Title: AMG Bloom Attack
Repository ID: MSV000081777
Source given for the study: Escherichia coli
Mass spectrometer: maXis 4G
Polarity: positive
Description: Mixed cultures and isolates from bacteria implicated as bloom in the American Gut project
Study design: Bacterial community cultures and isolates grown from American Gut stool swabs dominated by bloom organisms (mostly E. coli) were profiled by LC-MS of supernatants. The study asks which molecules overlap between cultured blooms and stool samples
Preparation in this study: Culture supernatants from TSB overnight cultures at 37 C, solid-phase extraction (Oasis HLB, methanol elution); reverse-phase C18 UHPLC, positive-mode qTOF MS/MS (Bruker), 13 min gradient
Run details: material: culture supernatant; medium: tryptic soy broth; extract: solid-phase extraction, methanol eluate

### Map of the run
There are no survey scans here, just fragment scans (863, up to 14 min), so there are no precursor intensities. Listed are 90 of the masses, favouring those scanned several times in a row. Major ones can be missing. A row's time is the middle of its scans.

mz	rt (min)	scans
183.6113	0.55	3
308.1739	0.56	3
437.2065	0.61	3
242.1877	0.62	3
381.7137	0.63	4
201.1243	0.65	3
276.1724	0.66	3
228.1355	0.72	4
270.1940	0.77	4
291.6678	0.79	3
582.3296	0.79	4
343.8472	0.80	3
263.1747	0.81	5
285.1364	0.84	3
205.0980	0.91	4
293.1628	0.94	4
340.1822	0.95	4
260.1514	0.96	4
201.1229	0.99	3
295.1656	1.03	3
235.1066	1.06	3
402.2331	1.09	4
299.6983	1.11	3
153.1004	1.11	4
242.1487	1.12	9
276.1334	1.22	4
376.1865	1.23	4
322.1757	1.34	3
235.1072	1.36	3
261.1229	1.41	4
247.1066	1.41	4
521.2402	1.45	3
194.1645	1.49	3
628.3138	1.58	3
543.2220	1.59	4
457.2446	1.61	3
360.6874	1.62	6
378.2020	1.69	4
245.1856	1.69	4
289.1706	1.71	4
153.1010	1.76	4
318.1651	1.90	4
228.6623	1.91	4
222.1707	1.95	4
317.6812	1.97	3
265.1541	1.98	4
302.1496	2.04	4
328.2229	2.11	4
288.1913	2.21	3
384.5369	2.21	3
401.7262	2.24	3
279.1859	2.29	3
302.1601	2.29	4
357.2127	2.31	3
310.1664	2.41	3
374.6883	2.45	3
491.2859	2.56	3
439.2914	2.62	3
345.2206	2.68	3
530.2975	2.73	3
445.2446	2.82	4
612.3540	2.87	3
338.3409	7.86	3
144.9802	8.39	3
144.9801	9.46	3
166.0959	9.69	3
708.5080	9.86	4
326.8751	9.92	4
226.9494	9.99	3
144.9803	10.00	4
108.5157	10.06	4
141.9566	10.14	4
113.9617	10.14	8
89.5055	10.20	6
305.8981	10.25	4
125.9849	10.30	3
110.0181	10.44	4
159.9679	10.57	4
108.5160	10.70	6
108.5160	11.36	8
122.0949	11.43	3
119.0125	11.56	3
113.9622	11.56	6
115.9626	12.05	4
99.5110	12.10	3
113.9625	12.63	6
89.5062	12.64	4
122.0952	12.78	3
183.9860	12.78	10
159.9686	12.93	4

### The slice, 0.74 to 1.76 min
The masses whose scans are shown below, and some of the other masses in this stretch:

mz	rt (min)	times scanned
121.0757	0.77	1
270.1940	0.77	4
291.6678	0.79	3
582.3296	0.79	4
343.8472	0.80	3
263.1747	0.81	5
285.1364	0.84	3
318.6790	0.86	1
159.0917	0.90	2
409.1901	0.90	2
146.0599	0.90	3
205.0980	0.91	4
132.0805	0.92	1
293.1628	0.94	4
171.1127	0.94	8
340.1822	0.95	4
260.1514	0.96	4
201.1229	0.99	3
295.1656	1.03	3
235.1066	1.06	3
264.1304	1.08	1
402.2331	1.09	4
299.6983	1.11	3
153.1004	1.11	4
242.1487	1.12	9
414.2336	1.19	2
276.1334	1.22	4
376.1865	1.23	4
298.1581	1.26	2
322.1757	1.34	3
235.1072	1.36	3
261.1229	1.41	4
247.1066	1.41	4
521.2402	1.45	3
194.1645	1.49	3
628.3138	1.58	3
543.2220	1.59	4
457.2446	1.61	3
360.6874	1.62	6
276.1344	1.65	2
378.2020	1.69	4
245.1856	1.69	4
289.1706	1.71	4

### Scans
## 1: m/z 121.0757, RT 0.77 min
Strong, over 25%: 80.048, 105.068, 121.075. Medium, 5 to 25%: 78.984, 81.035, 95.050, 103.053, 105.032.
Tentative composition C7H9N2+. Another ion of the same compound would help confirm this. Much of the strong signal is not assigned to this ion.

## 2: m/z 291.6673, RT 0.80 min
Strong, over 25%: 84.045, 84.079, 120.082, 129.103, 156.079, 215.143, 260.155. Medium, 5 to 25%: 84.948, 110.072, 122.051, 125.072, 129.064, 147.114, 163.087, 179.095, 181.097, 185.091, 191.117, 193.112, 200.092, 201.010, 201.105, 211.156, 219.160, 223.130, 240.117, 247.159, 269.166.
Low-mass fragments fit 84.079 C5H10N+, 84.045 C4H6NO+. No confident formula. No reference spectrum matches.

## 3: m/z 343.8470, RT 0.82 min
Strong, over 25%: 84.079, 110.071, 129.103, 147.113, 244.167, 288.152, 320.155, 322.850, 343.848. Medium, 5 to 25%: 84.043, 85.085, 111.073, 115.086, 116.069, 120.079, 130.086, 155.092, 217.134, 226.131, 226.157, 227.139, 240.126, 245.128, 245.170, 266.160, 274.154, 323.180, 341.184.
Low-mass fragments fit 116.069 C5H10NO2+, 115.086 C5H11N2O+, 84.079 C5H10N+. No confident formula. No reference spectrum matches.

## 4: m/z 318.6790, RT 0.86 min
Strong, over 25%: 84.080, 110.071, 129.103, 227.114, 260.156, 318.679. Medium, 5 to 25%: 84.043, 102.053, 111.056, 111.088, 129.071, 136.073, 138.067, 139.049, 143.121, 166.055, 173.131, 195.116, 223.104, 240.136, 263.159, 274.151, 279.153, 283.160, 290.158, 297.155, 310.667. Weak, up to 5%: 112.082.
Low-mass fragments fit 111.056 C5H7N2O+, 102.053 C4H8NO2+, 84.080 C5H10N+. No confident formula. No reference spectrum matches.

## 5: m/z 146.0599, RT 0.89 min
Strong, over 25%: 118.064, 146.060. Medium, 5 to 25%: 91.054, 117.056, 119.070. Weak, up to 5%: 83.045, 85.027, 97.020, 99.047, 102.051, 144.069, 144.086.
Ion formula C9H8NO+; adduct and structure open. This scan alone may not settle the call. Estimated probability 0.98.
Peak formulas, by exact mass: 146.060 C9H8NO+ (precursor) | 118.064 C8H8N+ (CO lost) | 91.054 C7H7+ (C2HNO lost)

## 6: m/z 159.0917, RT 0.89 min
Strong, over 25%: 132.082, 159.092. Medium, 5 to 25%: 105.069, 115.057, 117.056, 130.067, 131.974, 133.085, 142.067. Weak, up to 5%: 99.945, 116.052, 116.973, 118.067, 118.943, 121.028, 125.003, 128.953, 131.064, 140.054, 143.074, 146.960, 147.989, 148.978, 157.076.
Ion formula C10H11N2+; adduct and structure open. This scan alone may not settle the call. Estimated probability 0.98.
Peak formulas, by exact mass: 159.092 C10H11N2+ (precursor) | 132.082 C9H10N+ (HCN lost) | 105.069 C8H9+ (C2H2N2 lost)
Chance of each structure: 0.17 1,2,3,4-tetrahydropyrrolo[2,3-b]indole, c1ccc2c3c([nH]c2c1)NCC3 as [M+H]+ | 0.03 2-amino-1-(1H-indol-3-yl)ethanol, NCC(O)c1c[nH]c2ccccc12 as [M+H-H2O]+ | 0.80 other

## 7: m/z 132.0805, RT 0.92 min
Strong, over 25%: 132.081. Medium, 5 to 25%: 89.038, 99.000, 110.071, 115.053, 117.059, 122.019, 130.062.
Ion formula C9H10N+; adduct and structure open.

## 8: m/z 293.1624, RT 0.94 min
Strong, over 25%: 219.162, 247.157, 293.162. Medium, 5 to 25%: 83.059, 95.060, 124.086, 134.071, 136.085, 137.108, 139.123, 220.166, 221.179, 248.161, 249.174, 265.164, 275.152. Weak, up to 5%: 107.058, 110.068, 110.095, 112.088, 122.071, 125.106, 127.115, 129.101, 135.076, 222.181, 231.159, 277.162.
Ion formula C14H21N4O3+; adduct and structure open. Estimated probability 0.99. Class: Carboxylic acids and derivatives.
Peak formulas, by exact mass: 293.162 C14H21N4O3+ (precursor) | 275.152 C14H19N4O2+ (H2O lost) | 265.164 C13H21N4O2+ (CO lost) | 247.157 C13H19N4O+ (CH2O2 lost) | 139.123 C8H15N2+ | 137.108 C8H13N2+ | 136.085 C7H10N3+ | 134.071 C7H8N3+ | 124.086 C6H10N3+ | 122.071 C6H8N3+ | 110.095 C7H12N+ | 95.060 C5H7N2+ | 83.059 C4H7N2+
Chance of each structure for C14H20N4O3 [M+H]+: 0.10 CC(C)CC1NC=CN(C(Cc2cnc[nH]2)C(=O)O)C1=O (in silico) | 0.90 other

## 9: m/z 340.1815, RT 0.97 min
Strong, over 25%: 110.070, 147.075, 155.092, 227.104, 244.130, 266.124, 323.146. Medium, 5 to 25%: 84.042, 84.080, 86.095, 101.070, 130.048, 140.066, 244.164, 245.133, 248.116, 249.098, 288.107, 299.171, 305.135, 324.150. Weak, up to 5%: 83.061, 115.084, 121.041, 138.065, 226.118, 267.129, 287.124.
Low-mass fragments fit 101.070 C4H9N2O+, 86.095 C5H12N+, 84.080 C5H10N+. No confident formula. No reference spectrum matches.

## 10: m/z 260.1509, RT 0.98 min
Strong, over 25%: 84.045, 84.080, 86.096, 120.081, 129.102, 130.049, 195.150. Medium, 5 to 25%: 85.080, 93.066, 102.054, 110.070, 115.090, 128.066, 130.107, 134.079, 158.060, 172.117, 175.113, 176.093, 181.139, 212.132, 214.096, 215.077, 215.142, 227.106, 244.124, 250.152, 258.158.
Tentative composition C12H22NO5+. This spectrum alone may not be enough to confirm it. Estimated probability 0.56.
Peak formulas, by exact mass: 176.093 C7H14NO4+ (C5H8O lost) | 158.060 C10H8NO+ | 130.049 C5H8NO3+ | 120.081 C8H10N+ | 102.054 C4H8NO2+ | 86.096 C5H12N+ | 84.080 C5H10N+ | 84.045 C4H6NO+

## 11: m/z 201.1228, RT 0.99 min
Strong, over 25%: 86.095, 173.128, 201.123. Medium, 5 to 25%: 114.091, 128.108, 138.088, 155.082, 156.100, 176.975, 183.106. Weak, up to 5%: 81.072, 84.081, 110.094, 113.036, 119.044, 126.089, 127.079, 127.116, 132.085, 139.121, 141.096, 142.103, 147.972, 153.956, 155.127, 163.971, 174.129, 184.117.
Ion C9H17N2O3+, likely [M+H]+ of C9H16N2O3; structure open. Estimated probability 0.82. Class: Carboxylic acids and derivatives.
Peak formulas, by exact mass: 201.123 C9H17N2O3+ (precursor) | 173.128 C8H17N2O2+ (CO lost) | 156.100 C8H14NO2+ (CH3NO lost) | 155.082 C7H11N2O2+ (C2H6O lost) | 128.108 C7H14NO+ (C2H3NO2 lost) | 119.044 C3H7N2O3+ (C6H10 lost) | 114.091 C6H12NO+ (C3H5NO2 lost) | 113.036 C4H5N2O2+ (C5H12O lost) | 86.095 C5H12N+ | 84.081 C5H10N+
Chance of each structure: 0.38 CC(C)CC1N=C(O)C(CO)N=C1O as [M+H]+ | 0.08 Ser-Ile, CCC(C)C(NC(=O)C(N)CO)C(=O)O as [M+H-H2O]+ | 0.03 Cyclo-(Ile-Ser), CCC(C)C1NC(=O)C(CO)NC1=O as [M+H]+ | 0.51 other

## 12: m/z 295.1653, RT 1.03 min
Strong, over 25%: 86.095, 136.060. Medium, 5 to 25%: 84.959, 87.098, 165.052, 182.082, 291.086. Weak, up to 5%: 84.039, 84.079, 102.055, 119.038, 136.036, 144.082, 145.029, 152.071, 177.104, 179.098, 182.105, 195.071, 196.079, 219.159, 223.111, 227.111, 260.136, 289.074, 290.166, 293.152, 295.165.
[M+H]+ of C15H22N2O4; probably H-Leu-Tyr-OH, CC(C)CC(N)C(=O)NC(Cc1ccc(O)cc1)C(=O)O or a near isomer. Estimated probability 0.74. Class: Carboxylic acids and derivatives.
Peak formulas, by exact mass: 295.165 C15H23N2O4+ (precursor) | 182.082 C9H12NO3+ | 136.060 C4H10NO4+ | 86.095 C5H12N+
Chance of each structure for C15H22N2O4 [M+H]+: 0.24 H-Leu-Tyr-OH, CC(C)CC(N)C(=O)NC(Cc1ccc(O)cc1)C(=O)O | 0.13 Ile-Tyr, CCC(C)C(N)C(=O)NC(Cc1ccc(O)cc1)C(=O)O | 0.63 other

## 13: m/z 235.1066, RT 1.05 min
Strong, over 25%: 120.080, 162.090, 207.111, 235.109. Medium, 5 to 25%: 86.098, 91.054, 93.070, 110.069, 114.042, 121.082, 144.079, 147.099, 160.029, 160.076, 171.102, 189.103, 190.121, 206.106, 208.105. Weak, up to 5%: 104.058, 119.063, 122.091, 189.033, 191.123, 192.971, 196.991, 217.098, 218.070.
[M+H]+ of C12H14N2O3; probably CYCLO(-PHE-SER), O=C1NC(Cc2ccccc2)C(=O)NC1CO or a near isomer. Estimated probability 0.70. Class: Carboxylic acids and derivatives.
Peak formulas, by exact mass: 235.109 C12H15N2O3+ (precursor) | 217.098 C12H13N2O2+ (H2O lost) | 207.111 C11H15N2O2+ (CO lost) | 189.103 C11H13N2O+ (CH2O2 lost) | 162.090 C10H12NO+ (C2H3NO2 lost) | 160.076 C10H10NO+ (C2H5NO2 lost) | 144.079 C10H10N+ (C2H5NO3 lost) | 120.080 C8H10N+ | 93.070 C7H9+ | 91.054 C7H7+

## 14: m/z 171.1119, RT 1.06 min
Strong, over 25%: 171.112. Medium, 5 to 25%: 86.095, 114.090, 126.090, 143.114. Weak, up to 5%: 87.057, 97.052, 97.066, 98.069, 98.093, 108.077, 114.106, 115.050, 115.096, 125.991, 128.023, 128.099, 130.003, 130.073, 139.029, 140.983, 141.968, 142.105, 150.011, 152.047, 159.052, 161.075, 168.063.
Ion formula C8H15N2O2+; adduct and structure open. This scan alone may not settle the call. Estimated probability 0.97.
Peak formulas, by exact mass: 171.112 C8H15N2O2+ (precursor) | 126.090 C7H12NO+ (CH3NO lost) | 115.050 C4H7N2O2+ (C4H8 lost) | 114.090 C6H12NO+ (C2H3NO lost) | 97.066 C6H9O+ (C2H6N2O lost) | 86.095 C5H12N+ (C3H3NO2 lost)
Chance of each structure: 0.23 Gly-Leu, CC(C)CC(NC(=O)CN)C(=O)O as [M+H-H2O]+ | 0.05 Levetiracetam, CCC(C(N)=O)N1CCCC1=O as [M+H]+ | 0.03 3-butylpiperazine-2,5-dione, CCCCC1NC(=O)CNC1=O as [M+H]+ | 0.69 other

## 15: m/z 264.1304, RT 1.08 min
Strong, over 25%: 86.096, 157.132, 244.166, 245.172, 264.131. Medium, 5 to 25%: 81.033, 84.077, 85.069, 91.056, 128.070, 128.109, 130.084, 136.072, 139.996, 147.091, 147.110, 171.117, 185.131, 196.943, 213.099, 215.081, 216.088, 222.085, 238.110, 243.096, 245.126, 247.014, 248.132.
Ion formula C11H19N3NaO3+; adduct and structure open. Another ion of the same compound would help confirm this.

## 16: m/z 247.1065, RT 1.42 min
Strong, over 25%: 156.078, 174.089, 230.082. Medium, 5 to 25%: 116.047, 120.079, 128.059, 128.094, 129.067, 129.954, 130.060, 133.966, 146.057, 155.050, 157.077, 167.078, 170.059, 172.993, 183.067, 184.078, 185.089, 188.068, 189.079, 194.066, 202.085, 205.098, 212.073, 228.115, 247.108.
Ion C13H15N2O3+, likely [M+H]+ of C13H14N2O3; structure open. This scan alone may not settle the call. Estimated probability 0.87.
Peak formulas, by exact mass: 247.108 C13H15N2O3+ (precursor) | 230.082 C13H12NO3+ (NH3 lost) | 205.098 C11H13N2O2+ (C2H2O lost) | 202.085 C12H12NO2+ (CH3NO lost) | 174.089 C11H12NO+ (C2H3NO2 lost) | 170.059 C11H8NO+ (C2H7NO2 lost) | 157.077 C10H9N2+ (C3H6O3 lost) | 155.050 C11H7O+ (C2H8N2O2 lost) | 120.079 C8H10N+
Chance of each structure for C13H14N2O3 [M+H]+: 0.34 O=C(O)C1Cc2c([nH]c3ccccc23)C(CO)N1 | 0.07 3-(3-acetylindol-3-yl)-2-aminopropanoic acid, CC(=O)C1(CC(N)C(=O)O)C=Nc2ccccc21 | 0.06 2-amino-5-(1H-indol-3-yl)-4-oxopentanoic acid, NC(CC(=O)Cc1c[nH]c2ccccc12)C(=O)O | 0.05 N-Acetyltryptophan, CC(=O)NC(Cc1c[nH]c2ccccc12)C(=O)O | 0.48 other

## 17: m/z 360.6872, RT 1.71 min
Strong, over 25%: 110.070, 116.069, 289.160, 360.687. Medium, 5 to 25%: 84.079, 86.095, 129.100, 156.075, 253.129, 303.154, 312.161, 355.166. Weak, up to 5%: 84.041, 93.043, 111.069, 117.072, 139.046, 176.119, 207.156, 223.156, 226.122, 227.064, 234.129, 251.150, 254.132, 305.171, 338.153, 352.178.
Low-mass fragments fit 116.069 C5H10NO2+, 86.095 C5H12N+, 84.079 C5H10N+. No confident formula. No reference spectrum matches.

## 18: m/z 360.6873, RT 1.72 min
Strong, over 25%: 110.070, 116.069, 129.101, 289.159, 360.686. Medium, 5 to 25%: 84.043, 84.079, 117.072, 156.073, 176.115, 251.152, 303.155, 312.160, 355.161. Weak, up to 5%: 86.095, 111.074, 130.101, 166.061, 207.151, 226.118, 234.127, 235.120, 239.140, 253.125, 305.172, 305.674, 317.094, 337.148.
Low-mass fragments fit 116.069 C5H10NO2+, 84.079 C5H10N+. No confident formula. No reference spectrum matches.

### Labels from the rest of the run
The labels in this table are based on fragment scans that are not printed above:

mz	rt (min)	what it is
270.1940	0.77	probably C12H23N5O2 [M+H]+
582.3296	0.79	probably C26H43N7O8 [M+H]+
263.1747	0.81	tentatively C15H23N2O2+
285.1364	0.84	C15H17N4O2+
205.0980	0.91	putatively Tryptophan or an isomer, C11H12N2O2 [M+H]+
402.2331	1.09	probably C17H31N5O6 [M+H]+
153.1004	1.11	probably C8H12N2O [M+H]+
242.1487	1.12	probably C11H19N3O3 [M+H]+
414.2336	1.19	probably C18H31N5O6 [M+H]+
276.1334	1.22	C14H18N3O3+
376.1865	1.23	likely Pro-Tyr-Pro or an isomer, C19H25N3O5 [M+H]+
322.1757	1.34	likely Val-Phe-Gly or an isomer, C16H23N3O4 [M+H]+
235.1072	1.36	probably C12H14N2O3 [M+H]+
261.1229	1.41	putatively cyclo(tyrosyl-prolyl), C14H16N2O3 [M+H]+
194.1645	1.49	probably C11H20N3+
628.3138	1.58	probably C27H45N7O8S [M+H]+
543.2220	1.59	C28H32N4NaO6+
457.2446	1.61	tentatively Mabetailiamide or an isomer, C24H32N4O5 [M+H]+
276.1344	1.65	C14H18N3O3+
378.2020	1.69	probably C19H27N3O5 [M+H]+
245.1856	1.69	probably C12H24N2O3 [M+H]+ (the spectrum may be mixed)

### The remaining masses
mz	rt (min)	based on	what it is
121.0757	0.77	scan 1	tentatively C7H9N2+ (the spectrum may be mixed)
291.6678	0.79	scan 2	no label
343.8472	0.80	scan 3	no label
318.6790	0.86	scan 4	no label
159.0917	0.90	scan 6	probably C10H11N2+
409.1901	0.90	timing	probably [2M+H]+ of the molecule that gives 205.0980 (putatively Tryptophan or an isomer)
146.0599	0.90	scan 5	probably C9H8NO+
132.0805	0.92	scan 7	probably C9H10N+
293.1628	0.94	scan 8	C14H21N4O3+
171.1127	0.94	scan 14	probably C8H15N2O2+
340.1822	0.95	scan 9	no label
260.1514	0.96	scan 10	tentatively C12H22NO5+
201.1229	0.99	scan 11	probably C9H16N2O3 [M+H]+
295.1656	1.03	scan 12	likely H-Leu-Tyr-OH or an isomer, C15H22N2O4 [M+H]+
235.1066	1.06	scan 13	likely CYCLO(-PHE-SER) or an isomer, C12H14N2O3 [M+H]+
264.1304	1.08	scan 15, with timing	probably [M+Na]+ of the molecule that gives 242.1487 (C11H19N3O3)
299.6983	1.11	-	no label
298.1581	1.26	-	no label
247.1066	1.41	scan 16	probably C13H14N2O3 [M+H]+
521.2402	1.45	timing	probably [2M+H]+ of the molecule that gives 261.1229 (putatively cyclo(tyrosyl-prolyl))
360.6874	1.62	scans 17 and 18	no label
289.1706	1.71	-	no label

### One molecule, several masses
- At 0.91 min, 2 masses probably come from one molecule, putatively Tryptophan or an isomer (C11H12N2O2): 205.0980 [M+H]+ and 409.1901 [2M+H]+.
- At 1.12 min, 2 masses probably come from one molecule, C11H19N3O3: 242.1487 [M+H]+ and 264.1304 [M+Na]+.
- At 1.41 min, 2 masses probably come from one molecule, putatively cyclo(tyrosyl-prolyl) (C14H16N2O3): 261.1229 [M+H]+ and 521.2402 [2M+H]+.